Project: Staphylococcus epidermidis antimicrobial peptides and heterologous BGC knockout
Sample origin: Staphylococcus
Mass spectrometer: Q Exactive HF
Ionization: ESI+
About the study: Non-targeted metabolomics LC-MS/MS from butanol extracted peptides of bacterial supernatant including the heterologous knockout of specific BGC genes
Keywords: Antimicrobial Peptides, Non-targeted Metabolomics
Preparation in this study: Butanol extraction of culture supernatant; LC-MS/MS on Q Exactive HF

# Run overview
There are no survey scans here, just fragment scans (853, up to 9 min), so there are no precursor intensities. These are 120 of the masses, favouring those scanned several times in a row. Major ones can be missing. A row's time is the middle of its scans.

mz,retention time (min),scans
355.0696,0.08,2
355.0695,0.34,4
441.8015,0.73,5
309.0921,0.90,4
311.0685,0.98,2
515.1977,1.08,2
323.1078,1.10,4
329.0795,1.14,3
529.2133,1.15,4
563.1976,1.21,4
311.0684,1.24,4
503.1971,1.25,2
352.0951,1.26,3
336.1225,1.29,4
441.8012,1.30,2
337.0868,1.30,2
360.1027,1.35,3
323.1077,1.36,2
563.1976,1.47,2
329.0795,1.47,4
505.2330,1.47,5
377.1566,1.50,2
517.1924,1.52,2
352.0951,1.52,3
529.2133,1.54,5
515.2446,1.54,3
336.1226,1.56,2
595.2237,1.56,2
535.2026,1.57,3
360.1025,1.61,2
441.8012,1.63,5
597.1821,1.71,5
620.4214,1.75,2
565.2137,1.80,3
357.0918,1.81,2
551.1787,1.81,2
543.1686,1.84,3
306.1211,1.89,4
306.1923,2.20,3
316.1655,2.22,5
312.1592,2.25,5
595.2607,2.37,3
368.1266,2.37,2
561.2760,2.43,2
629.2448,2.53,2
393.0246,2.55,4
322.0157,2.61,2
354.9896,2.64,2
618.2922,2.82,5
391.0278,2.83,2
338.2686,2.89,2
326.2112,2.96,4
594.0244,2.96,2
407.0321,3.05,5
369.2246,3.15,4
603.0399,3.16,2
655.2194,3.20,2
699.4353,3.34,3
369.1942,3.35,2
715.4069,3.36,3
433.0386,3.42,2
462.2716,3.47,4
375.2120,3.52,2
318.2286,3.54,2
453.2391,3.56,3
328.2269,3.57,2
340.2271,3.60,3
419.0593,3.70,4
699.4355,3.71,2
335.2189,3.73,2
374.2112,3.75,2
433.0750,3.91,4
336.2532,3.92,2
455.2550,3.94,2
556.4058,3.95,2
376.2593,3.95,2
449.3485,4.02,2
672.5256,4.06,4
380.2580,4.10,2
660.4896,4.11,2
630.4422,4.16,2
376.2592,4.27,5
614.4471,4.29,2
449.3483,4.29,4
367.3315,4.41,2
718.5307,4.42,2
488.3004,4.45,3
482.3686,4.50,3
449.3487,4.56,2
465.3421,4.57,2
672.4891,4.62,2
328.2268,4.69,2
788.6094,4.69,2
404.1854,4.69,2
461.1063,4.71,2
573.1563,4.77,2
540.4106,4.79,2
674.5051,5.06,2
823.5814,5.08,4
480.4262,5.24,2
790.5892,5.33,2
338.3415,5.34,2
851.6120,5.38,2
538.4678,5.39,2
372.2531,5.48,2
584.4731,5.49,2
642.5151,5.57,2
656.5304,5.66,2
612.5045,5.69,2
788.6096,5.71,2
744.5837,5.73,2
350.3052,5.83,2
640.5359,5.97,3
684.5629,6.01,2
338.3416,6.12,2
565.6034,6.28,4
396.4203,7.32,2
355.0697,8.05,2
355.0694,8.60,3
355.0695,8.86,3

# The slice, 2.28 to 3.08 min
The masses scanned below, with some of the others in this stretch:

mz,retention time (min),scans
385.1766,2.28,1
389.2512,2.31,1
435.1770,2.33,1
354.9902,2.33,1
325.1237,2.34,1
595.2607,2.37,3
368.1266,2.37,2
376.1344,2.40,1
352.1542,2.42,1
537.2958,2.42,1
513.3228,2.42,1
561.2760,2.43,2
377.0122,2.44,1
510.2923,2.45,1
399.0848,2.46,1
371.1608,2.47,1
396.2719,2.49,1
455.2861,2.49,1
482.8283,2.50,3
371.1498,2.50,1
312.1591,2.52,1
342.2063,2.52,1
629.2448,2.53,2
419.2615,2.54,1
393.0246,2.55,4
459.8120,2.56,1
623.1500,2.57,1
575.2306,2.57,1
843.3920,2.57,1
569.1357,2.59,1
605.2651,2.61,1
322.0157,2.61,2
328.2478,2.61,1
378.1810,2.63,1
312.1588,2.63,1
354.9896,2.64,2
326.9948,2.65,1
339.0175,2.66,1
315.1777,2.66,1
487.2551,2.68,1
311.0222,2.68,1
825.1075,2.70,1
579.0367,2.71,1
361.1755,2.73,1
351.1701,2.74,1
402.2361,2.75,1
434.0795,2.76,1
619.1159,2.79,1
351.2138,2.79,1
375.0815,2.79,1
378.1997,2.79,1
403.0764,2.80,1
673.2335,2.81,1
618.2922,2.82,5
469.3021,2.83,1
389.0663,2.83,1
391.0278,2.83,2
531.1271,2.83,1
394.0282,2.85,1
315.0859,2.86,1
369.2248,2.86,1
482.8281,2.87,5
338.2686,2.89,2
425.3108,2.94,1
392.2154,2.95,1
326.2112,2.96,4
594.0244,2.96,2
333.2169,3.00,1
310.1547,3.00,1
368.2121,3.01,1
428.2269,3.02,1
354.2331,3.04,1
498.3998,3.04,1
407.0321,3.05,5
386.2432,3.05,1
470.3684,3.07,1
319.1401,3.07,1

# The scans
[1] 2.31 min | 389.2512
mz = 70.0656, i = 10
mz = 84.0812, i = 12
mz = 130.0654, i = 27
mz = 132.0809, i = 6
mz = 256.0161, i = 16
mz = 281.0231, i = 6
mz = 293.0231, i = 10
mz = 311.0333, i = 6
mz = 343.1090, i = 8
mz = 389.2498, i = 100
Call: By mass alone: 132.0809 C9H10N+, 130.0654 C9H8N+, 84.0812 C5H10N+, 70.0656 C4H8N+. Often a marker: 130.0654 (indole methylene), 84.0812 (lysine or pipecolate immonium), 70.0656 (proline immonium); isomers are possible.

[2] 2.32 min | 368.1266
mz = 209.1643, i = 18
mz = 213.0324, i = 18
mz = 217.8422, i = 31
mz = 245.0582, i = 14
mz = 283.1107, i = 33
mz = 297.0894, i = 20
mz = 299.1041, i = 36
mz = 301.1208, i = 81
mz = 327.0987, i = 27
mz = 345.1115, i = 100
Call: Likely iron adduct ion: FeC15H26N3O4+.

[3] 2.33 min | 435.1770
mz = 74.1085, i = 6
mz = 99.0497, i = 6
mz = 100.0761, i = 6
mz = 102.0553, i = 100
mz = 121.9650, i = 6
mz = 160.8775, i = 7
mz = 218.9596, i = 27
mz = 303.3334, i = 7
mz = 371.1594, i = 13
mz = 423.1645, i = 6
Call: By mass alone: 102.0553 C4H8NO2+, 100.0761 C5H10NO+.

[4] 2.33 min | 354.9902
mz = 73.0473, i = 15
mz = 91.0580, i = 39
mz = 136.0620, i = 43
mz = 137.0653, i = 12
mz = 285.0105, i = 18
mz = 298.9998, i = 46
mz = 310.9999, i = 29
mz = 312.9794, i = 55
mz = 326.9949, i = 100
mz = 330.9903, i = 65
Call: Losses from the precursor: C2H2O to 312.9794. By mass alone: 136.0620 C5H6N5+. Often a marker: 136.0620 (protonated adenine); isomers are possible.

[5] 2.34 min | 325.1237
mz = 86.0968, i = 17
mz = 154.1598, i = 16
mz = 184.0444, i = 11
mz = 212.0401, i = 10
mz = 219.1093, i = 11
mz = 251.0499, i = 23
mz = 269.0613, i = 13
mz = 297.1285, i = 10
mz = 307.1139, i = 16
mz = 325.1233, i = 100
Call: Losses from the precursor: H2O to 307.1139, CO to 297.1285, C4H8 to 269.0613. By mass alone: 86.0968 C5H12N+. Often a marker: 86.0968 (leucine or isoleucine immonium); isomers are possible.

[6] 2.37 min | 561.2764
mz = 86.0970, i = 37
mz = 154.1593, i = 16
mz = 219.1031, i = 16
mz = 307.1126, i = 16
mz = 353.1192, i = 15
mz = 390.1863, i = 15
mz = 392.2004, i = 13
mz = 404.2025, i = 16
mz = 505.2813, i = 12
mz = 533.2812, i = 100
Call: By mass alone: 154.1593 C10H20N+, 86.0970 C5H12N+. Often a marker: 86.0970 (leucine or isoleucine immonium); isomers are possible.

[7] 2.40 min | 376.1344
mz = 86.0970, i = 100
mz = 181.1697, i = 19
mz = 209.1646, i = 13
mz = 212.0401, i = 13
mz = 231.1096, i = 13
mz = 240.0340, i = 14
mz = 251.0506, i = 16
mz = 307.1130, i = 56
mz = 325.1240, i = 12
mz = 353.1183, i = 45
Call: By mass alone: 86.0970 C5H12N+. Often a marker: 86.0970 (leucine or isoleucine immonium); isomers are possible.

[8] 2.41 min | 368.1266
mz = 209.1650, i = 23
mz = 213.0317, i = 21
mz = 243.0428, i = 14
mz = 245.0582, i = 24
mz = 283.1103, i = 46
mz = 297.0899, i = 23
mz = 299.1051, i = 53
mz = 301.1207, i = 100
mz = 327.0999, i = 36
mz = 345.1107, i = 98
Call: Likely iron adduct ion: FeC15H26N3O4+.

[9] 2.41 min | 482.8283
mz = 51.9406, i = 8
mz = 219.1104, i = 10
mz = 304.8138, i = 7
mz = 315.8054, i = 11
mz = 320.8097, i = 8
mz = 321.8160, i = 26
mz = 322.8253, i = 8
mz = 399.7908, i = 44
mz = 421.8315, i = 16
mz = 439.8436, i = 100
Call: Reads as inorganic or metal-containing ion.

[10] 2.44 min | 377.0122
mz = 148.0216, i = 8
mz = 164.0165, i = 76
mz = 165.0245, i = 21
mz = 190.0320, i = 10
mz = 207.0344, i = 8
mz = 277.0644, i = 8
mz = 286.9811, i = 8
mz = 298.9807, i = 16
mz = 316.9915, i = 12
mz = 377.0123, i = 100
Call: Losses from the precursor: C2H4O2 to 316.9915. Formula candidates: C14H15Cl2N2O4S+, score 0.12.

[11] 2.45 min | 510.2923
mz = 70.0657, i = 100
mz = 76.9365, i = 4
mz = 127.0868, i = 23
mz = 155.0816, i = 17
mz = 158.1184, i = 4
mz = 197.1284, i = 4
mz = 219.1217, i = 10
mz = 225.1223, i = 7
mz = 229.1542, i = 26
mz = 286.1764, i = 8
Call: C24H40N5O7+; most likely C24H39N5O7 as [M+H]+. No structure assigned.
Assigned peaks: 70.0657 = C4H8N+ | 127.0868 = C6H11N2O+ | 155.0816 = C7H11N2O2+ | 158.1184 = C8H16NO2+ | 286.1764 = C13H24N3O4+

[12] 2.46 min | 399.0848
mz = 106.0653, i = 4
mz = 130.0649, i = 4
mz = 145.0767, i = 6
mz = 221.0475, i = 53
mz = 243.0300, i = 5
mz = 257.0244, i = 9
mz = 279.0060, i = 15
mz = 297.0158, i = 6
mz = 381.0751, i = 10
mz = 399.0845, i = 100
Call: C16H22Cl2N2NaO4+; most likely C16H22Cl2N2O4 as [M+Na]+. No structure assigned.
Assigned peaks: 106.0653 = C7H8N+ | 130.0649 = C9H8N+ | 145.0767 = C9H9N2+ | 243.0300 = C7H13Cl2N2O3+ | 257.0244 = C11H11Cl2N2O+ | 279.0060 = C11H10Cl2N2NaO+ | 381.0751 = C16H20Cl2N2NaO3+ | 399.0845 = C16H22Cl2N2NaO4+ (precursor)

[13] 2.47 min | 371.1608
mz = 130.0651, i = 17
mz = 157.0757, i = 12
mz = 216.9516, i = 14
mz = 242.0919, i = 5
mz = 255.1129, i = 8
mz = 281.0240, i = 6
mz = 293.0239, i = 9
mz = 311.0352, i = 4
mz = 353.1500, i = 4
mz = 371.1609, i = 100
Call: By mass alone: 130.0651 C9H8N+. Often a marker: 130.0651 (indole methylene); isomers are possible.

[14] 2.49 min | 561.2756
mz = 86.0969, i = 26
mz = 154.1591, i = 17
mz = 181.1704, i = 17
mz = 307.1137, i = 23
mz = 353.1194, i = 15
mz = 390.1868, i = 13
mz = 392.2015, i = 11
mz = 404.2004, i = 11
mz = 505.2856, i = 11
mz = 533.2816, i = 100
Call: Losses from the precursor: CO to 533.2816. By mass alone: 154.1591 C10H20N+, 86.0969 C5H12N+. Often a marker: 86.0969 (leucine or isoleucine immonium); isomers are possible.

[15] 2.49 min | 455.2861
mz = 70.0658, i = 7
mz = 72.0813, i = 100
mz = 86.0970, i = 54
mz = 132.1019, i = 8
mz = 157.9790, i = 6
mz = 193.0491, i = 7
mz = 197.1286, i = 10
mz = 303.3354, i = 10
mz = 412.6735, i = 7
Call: Composition C22H39N4O6+; not identified further.
Assigned peaks: 70.0658 = C4H8N+ | 72.0813 = C4H10N+ | 86.0970 = C5H12N+ | 132.1019 = C6H14NO2+ | 197.1286 = C10H17N2O2+

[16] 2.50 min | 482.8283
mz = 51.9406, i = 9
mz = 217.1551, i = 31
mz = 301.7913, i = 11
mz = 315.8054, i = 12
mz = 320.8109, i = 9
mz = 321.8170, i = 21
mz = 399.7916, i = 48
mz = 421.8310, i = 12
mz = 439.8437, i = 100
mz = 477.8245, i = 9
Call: Reads as inorganic or metal-containing ion.

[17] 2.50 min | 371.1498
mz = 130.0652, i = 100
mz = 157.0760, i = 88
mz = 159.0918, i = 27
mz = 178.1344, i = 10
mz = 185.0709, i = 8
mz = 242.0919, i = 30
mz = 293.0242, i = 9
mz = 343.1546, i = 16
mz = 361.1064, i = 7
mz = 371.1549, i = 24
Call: C22H19N4O2+; most likely C22H18N4O2 as [M+H]+. No structure assigned.
Assigned peaks: 130.0652 = C9H8N+ | 157.0760 = C10H9N2+ | 159.0918 = C10H11N2+ | 185.0709 = C11H9N2O+ | 371.1549 = C22H19N4O2+ (precursor)

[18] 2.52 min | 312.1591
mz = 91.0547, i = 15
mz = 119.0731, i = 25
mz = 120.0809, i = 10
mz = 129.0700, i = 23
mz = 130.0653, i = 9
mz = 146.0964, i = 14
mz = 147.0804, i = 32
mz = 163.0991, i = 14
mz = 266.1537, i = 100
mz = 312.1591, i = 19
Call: C19H22NO3+; most likely C19H21NO3 as [M+H]+. No structure assigned.
Assigned peaks: 91.0547 = C7H7+ | 119.0731 = C8H9N+• | 120.0809 = C8H10N+ | 129.0700 = C10H9+ | 130.0653 = C9H8N+ | 146.0964 = C10H12N+ | 147.0804 = C10H11O+ | 163.0991 = C10H13NO+• | 266.1537 = C18H20NO+ | 312.1591 = C19H22NO3+ (precursor)

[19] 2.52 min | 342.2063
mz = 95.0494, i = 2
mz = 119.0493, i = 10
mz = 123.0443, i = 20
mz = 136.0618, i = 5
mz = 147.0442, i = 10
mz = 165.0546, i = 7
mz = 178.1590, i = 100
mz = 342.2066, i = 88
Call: Composition C21H28NO3+; not identified further.
Assigned peaks: 119.0493 = C8H7O+ | 123.0443 = C7H7O2+ | 147.0442 = C9H7O2+ | 165.0546 = C9H9O3+ | 178.1590 = C12H20N+ | 342.2066 = C21H28NO3+ (precursor)

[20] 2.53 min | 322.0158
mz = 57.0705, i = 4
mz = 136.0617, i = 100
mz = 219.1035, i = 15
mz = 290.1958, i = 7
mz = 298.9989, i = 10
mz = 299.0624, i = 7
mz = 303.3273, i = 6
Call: No confident match or formula.

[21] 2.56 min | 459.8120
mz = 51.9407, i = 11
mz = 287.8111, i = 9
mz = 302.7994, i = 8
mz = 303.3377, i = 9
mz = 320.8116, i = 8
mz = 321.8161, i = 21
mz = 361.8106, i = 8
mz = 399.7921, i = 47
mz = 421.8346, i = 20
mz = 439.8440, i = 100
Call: Reads as inorganic or metal-containing ion.

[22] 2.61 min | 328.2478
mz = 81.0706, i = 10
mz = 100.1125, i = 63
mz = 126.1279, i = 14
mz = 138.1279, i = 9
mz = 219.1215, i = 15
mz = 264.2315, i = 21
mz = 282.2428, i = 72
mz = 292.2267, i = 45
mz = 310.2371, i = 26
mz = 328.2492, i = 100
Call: C18H34NO4+; most likely C18H33NO4 as [M+H]+. No structure assigned.
Assigned peaks: 81.0706 = C6H9+ | 100.1125 = C6H14N+ | 126.1279 = C8H16N+ | 138.1279 = C9H16N+ | 282.2428 = C17H32NO2+ | 328.2492 = C18H34NO4+ (precursor)

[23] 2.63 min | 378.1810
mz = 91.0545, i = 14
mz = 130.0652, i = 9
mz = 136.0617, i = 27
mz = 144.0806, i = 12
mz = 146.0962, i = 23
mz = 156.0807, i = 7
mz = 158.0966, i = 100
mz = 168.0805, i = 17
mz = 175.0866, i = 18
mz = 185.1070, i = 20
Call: C22H24N3O3+; most likely C22H23N3O3 as [M+H]+. No structure assigned.
Assigned peaks: 91.0545 = C7H7+ | 130.0652 = C9H8N+ | 144.0806 = C10H10N+ | 146.0962 = C10H12N+ | 156.0807 = C11H10N+ | 158.0966 = C11H12N+ | 168.0805 = C12H10N+ | 175.0866 = C10H11N2O+ | 185.1070 = C12H13N2+
Ranked candidates for C22H23N3O3 [M+H]+: 12% CC1NC(C(=O)NC(Cc2ccccc2)C(=O)O)Cc2c1[nH]c1ccccc21 (in silico) | 88% none of these

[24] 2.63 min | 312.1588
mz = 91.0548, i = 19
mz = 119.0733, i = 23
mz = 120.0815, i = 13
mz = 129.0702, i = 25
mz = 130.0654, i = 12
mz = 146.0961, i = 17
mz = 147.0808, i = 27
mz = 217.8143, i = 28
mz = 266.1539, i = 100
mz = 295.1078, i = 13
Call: C19H22NO3+; most likely C19H21NO3 as [M+H]+. No structure assigned.
Assigned peaks: 91.0548 = C7H7+ | 119.0733 = C8H9N+• | 120.0815 = C8H10N+ | 129.0702 = C10H9+ | 130.0654 = C9H8N+ | 146.0961 = C10H12N+ | 147.0808 = C10H11O+ | 266.1539 = C18H20NO+

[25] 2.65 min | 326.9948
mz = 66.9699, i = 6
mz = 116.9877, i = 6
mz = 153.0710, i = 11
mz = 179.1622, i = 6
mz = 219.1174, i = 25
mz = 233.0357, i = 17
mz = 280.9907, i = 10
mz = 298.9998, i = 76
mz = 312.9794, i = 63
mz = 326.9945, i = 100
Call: Best ion formula, uncertain: C15H10ClNaO3P+. This scan alone may not settle the call.
Assigned peaks: 153.0710 = C12H9+ | 312.9794 = C14H8ClNaO3P+ | 326.9945 = C15H10ClNaO3P+ (precursor)

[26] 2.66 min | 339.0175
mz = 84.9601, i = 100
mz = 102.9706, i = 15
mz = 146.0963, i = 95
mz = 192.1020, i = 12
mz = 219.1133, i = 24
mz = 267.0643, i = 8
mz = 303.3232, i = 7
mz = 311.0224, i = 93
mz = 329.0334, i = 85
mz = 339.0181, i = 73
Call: Losses from the precursor: CO to 311.0224.

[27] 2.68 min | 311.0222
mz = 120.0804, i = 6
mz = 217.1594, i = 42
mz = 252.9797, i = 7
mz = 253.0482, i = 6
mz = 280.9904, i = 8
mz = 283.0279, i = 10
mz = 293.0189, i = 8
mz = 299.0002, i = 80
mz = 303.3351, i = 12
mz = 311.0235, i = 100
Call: Losses from the precursor: CO to 283.0279.

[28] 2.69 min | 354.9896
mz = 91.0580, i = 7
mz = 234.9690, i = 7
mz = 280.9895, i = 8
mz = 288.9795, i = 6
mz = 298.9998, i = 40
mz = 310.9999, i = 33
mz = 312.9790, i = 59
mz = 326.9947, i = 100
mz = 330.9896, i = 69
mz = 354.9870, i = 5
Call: Losses from the precursor: CO to 326.9947, C2H2O to 312.9790, CO2 to 310.9999. Formula candidates: C11H8N4O6PS+, score 0.08.

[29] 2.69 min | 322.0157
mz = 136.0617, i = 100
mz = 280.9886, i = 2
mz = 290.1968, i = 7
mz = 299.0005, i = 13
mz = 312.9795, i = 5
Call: Unassigned.

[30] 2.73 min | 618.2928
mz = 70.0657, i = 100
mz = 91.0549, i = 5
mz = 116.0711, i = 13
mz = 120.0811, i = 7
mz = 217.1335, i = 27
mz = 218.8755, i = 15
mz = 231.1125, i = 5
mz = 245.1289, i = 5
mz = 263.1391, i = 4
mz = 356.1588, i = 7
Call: C33H40N5O7+; most likely C33H39N5O7 as [M+H]+. No structure assigned.
Assigned peaks: 70.0657 = C4H8N+ | 91.0549 = C7H7+ | 116.0711 = C5H10NO2+ | 120.0811 = C8H10N+ | 217.1335 = C13H17N2O+ | 245.1289 = C14H17N2O2+ | 263.1391 = C14H19N2O3+
Ranked candidates for C33H39N5O7 [M+H]+: 12% O=C1CCC(C(=O)NC(Cc2ccccc2)C(=O)N2CCCC2C(=O)NC(Cc2ccccc2)C(=O)N2CCCC2C(=O)O)N1 (in silico) | 8% CC(O)C(=O)NC(Cc1c[nH]c2ccccc12)C(=O)N1CCCC1C(=O)NC(Cc1ccccc1)C(=O)N1CCCC1C(=O)O (in silico) | 80% none of these

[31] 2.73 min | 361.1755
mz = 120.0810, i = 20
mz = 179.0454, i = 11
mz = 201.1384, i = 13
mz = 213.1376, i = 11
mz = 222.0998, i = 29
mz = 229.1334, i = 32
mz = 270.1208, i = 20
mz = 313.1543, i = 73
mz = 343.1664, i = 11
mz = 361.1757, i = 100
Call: Best ion formula, uncertain: C19H25N2O5+.
Assigned peaks: 120.0810 = C8H10N+ | 179.0454 = C8H7N2O3+ | 201.1384 = C13H17N2+ | 222.0998 = C11H14N2O3+• | 229.1334 = C14H17N2O+ | 270.1208 = C12H18N2O5+• | 343.1664 = C19H23N2O4+ | 361.1757 = C19H25N2O5+ (precursor)

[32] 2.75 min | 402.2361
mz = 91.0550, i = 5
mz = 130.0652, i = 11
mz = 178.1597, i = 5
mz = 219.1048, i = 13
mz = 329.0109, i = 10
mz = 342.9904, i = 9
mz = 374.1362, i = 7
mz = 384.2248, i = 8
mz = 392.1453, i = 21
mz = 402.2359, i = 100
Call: Best ion formula, uncertain: C20H33N3NaO4+. Another ion of the same compound would help confirm this.

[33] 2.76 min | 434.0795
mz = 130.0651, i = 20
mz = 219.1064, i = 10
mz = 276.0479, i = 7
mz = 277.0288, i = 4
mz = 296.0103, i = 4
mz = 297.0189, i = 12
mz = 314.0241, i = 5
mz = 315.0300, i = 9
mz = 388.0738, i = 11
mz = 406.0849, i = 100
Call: Losses from the precursor: CO to 406.0849. By mass alone: 130.0651 C9H8N+. Often a marker: 130.0651 (indole methylene); isomers are possible.

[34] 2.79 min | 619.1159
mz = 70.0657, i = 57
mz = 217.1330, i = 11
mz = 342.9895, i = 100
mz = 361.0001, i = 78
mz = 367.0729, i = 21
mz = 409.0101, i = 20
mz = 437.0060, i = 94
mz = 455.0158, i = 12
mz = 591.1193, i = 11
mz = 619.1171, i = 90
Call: By mass alone: 70.0657 C4H8N+. Often a marker: 70.0657 (proline immonium); isomers are possible.

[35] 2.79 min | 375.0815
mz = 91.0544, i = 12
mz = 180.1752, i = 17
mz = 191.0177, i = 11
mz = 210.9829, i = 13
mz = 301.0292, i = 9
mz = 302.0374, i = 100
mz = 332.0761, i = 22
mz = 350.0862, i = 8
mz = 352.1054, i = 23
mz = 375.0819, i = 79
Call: Losses from the precursor: HNCO to 332.0761. By mass alone: 91.0544 C7H7+.

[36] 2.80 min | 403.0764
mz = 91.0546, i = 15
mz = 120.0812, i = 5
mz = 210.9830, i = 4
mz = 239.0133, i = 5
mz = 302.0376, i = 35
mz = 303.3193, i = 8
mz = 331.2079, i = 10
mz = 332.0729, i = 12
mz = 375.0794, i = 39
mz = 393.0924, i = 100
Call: By mass alone: 120.0812 C8H10N+, 91.0546 C7H7+. Often a marker: 91.0546 (benzyl or tropylium); isomers are possible.

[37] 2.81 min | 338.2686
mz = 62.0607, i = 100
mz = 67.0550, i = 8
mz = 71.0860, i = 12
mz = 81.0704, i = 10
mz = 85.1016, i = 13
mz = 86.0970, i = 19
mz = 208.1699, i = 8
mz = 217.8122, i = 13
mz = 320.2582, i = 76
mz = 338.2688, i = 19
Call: Probably NAE 18:3;O, C20H35NO3, as [M+H]+.
Assigned peaks: 62.0607 = C2H8NO+ | 67.0550 = C5H7+ | 71.0860 = C5H11+ | 81.0704 = C6H9+ | 85.1016 = C6H13+ | 86.0970 = C5H12N+ | 208.1699 = C13H22NO+ | 338.2688 = C20H36NO3+ (precursor)

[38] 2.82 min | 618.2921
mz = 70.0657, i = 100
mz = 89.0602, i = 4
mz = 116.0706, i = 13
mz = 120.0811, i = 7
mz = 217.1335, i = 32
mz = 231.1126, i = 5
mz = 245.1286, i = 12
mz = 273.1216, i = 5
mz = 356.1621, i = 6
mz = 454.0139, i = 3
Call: C33H40N5O7+; most likely C33H39N5O7 as [M+H]+. No structure assigned.
Assigned peaks: 70.0657 = C4H8N+ | 116.0706 = C5H10NO2+ | 120.0811 = C8H10N+ | 217.1335 = C13H17N2O+ | 231.1126 = C13H15N2O2+ | 245.1286 = C14H17N2O2+ | 356.1621 = C19H22N3O4+
Ranked candidates for C33H39N5O7 [M+H]+: 12% O=C1CCC(C(=O)NC(Cc2ccccc2)C(=O)N2CCCC2C(=O)NC(Cc2ccccc2)C(=O)N2CCCC2C(=O)O)N1 (in silico) | 8% CC(O)C(=O)NC(Cc1c[nH]c2ccccc12)C(=O)N1CCCC1C(=O)NC(Cc1ccccc1)C(=O)N1CCCC1C(=O)O (in silico) | 80% none of these

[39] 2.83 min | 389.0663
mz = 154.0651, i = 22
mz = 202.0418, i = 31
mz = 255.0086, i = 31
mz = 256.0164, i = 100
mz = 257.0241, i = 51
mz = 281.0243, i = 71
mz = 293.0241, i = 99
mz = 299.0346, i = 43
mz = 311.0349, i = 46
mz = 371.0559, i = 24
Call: C16H19Cl2N2O5+; most likely C16H18Cl2N2O5 as [M+H]+. No structure assigned.
Assigned peaks: 154.0651 = C11H8N+ | 202.0418 = C12H9ClN+ | 255.0086 = C11H9Cl2N2O+ | 256.0164 = C14H7ClNO2+ | 257.0241 = C11H11Cl2N2O+ | 281.0243 = C13H11Cl2N2O+ | 293.0241 = C14H11Cl2N2O+ | 311.0349 = C14H13Cl2N2O2+ | 371.0559 = C16H17Cl2N2O4+

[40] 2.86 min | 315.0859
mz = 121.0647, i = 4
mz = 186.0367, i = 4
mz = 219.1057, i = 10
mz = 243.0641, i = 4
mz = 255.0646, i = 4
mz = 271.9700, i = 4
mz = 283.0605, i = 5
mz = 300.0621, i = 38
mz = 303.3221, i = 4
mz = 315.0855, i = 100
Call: C17H15O6+; most likely C17H14O6 as [M+H]+. No structure assigned.

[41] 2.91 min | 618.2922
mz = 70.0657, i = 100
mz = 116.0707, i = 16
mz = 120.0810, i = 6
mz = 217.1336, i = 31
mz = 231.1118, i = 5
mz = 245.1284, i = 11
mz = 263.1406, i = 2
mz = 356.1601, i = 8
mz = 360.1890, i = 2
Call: C33H40N5O7+; most likely C33H39N5O7 as [M+H]+. No structure assigned.
Assigned peaks: 70.0657 = C4H8N+ | 116.0707 = C5H10NO2+ | 120.0810 = C8H10N+ | 217.1336 = C13H17N2O+ | 245.1284 = C14H17N2O2+
Ranked candidates for C33H39N5O7 [M+H]+: 12% O=C1CCC(C(=O)NC(Cc2ccccc2)C(=O)N2CCCC2C(=O)NC(Cc2ccccc2)C(=O)N2CCCC2C(=O)O)N1 (in silico) | 8% CC(O)C(=O)NC(Cc1c[nH]c2ccccc12)C(=O)N1CCCC1C(=O)NC(Cc1ccccc1)C(=O)N1CCCC1C(=O)O (in silico) | 80% none of these

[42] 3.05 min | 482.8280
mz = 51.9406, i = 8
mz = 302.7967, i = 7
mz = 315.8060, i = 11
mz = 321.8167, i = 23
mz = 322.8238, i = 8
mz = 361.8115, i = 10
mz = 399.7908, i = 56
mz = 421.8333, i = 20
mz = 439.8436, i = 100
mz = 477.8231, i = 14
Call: Reads as inorganic or metal-containing ion.

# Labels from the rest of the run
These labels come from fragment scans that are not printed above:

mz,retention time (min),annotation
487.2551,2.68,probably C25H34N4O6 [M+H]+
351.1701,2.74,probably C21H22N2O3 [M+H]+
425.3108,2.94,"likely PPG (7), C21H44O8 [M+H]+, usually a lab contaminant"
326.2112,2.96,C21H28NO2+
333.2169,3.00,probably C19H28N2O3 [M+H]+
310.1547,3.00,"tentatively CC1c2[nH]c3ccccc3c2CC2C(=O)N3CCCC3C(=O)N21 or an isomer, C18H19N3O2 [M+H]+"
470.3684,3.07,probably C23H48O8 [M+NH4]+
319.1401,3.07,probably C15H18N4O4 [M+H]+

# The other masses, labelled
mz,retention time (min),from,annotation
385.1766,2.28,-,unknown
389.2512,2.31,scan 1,unknown
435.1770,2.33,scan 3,unknown
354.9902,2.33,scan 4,unknown
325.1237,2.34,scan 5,unknown
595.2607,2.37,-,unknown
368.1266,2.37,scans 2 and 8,probably an iron adduct ion
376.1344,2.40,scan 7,unknown
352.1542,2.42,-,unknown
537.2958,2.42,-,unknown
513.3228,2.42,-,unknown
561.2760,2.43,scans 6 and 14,unknown
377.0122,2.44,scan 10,unknown
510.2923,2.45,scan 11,probably C24H39N5O7 [M+H]+
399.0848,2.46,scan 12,probably C16H22Cl2N2O4 [M+Na]+
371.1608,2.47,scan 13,unknown
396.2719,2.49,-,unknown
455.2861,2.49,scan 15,C22H39N4O6+
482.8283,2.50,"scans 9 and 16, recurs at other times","probably an inorganic or metal-containing ion (perhaps background, or a peak's tail)"
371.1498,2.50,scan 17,probably C22H18N4O2 [M+H]+
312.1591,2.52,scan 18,probably C19H21NO3 [M+H]+
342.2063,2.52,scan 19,C21H28NO3+
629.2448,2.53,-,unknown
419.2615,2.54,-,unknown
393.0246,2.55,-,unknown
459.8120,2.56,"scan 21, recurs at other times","probably an inorganic or metal-containing ion (perhaps background, or a peak's tail)"
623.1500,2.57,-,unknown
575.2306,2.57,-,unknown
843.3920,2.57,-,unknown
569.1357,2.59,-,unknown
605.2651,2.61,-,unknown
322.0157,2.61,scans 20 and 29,unknown
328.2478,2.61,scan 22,probably C18H33NO4 [M+H]+
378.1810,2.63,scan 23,probably C22H23N3O3 [M+H]+
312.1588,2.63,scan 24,probably C19H21NO3 [M+H]+
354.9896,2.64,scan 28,unknown
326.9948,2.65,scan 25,tentatively C15H10ClNaO3P+
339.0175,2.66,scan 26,unknown
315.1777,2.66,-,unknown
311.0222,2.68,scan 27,unknown
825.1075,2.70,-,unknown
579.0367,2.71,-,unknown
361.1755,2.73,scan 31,tentatively C19H25N2O5+
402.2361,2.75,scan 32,tentatively C20H33N3NaO4+
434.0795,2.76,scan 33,unknown
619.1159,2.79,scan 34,unknown
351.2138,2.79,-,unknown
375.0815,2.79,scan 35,unknown
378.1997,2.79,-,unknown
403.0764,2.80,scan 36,unknown
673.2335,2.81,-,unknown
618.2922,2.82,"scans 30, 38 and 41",probably C33H39N5O7 [M+H]+
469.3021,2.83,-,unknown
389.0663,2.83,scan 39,probably C16H18Cl2N2O5 [M+H]+
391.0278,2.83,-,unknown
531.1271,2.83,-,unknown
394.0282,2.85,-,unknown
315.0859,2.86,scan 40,probably C17H14O6 [M+H]+
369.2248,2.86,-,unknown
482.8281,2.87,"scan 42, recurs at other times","probably an inorganic or metal-containing ion (perhaps background, or a peak's tail)"
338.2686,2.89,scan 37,"likely NAE 18:3;O, C20H35NO3 [M+H]+"
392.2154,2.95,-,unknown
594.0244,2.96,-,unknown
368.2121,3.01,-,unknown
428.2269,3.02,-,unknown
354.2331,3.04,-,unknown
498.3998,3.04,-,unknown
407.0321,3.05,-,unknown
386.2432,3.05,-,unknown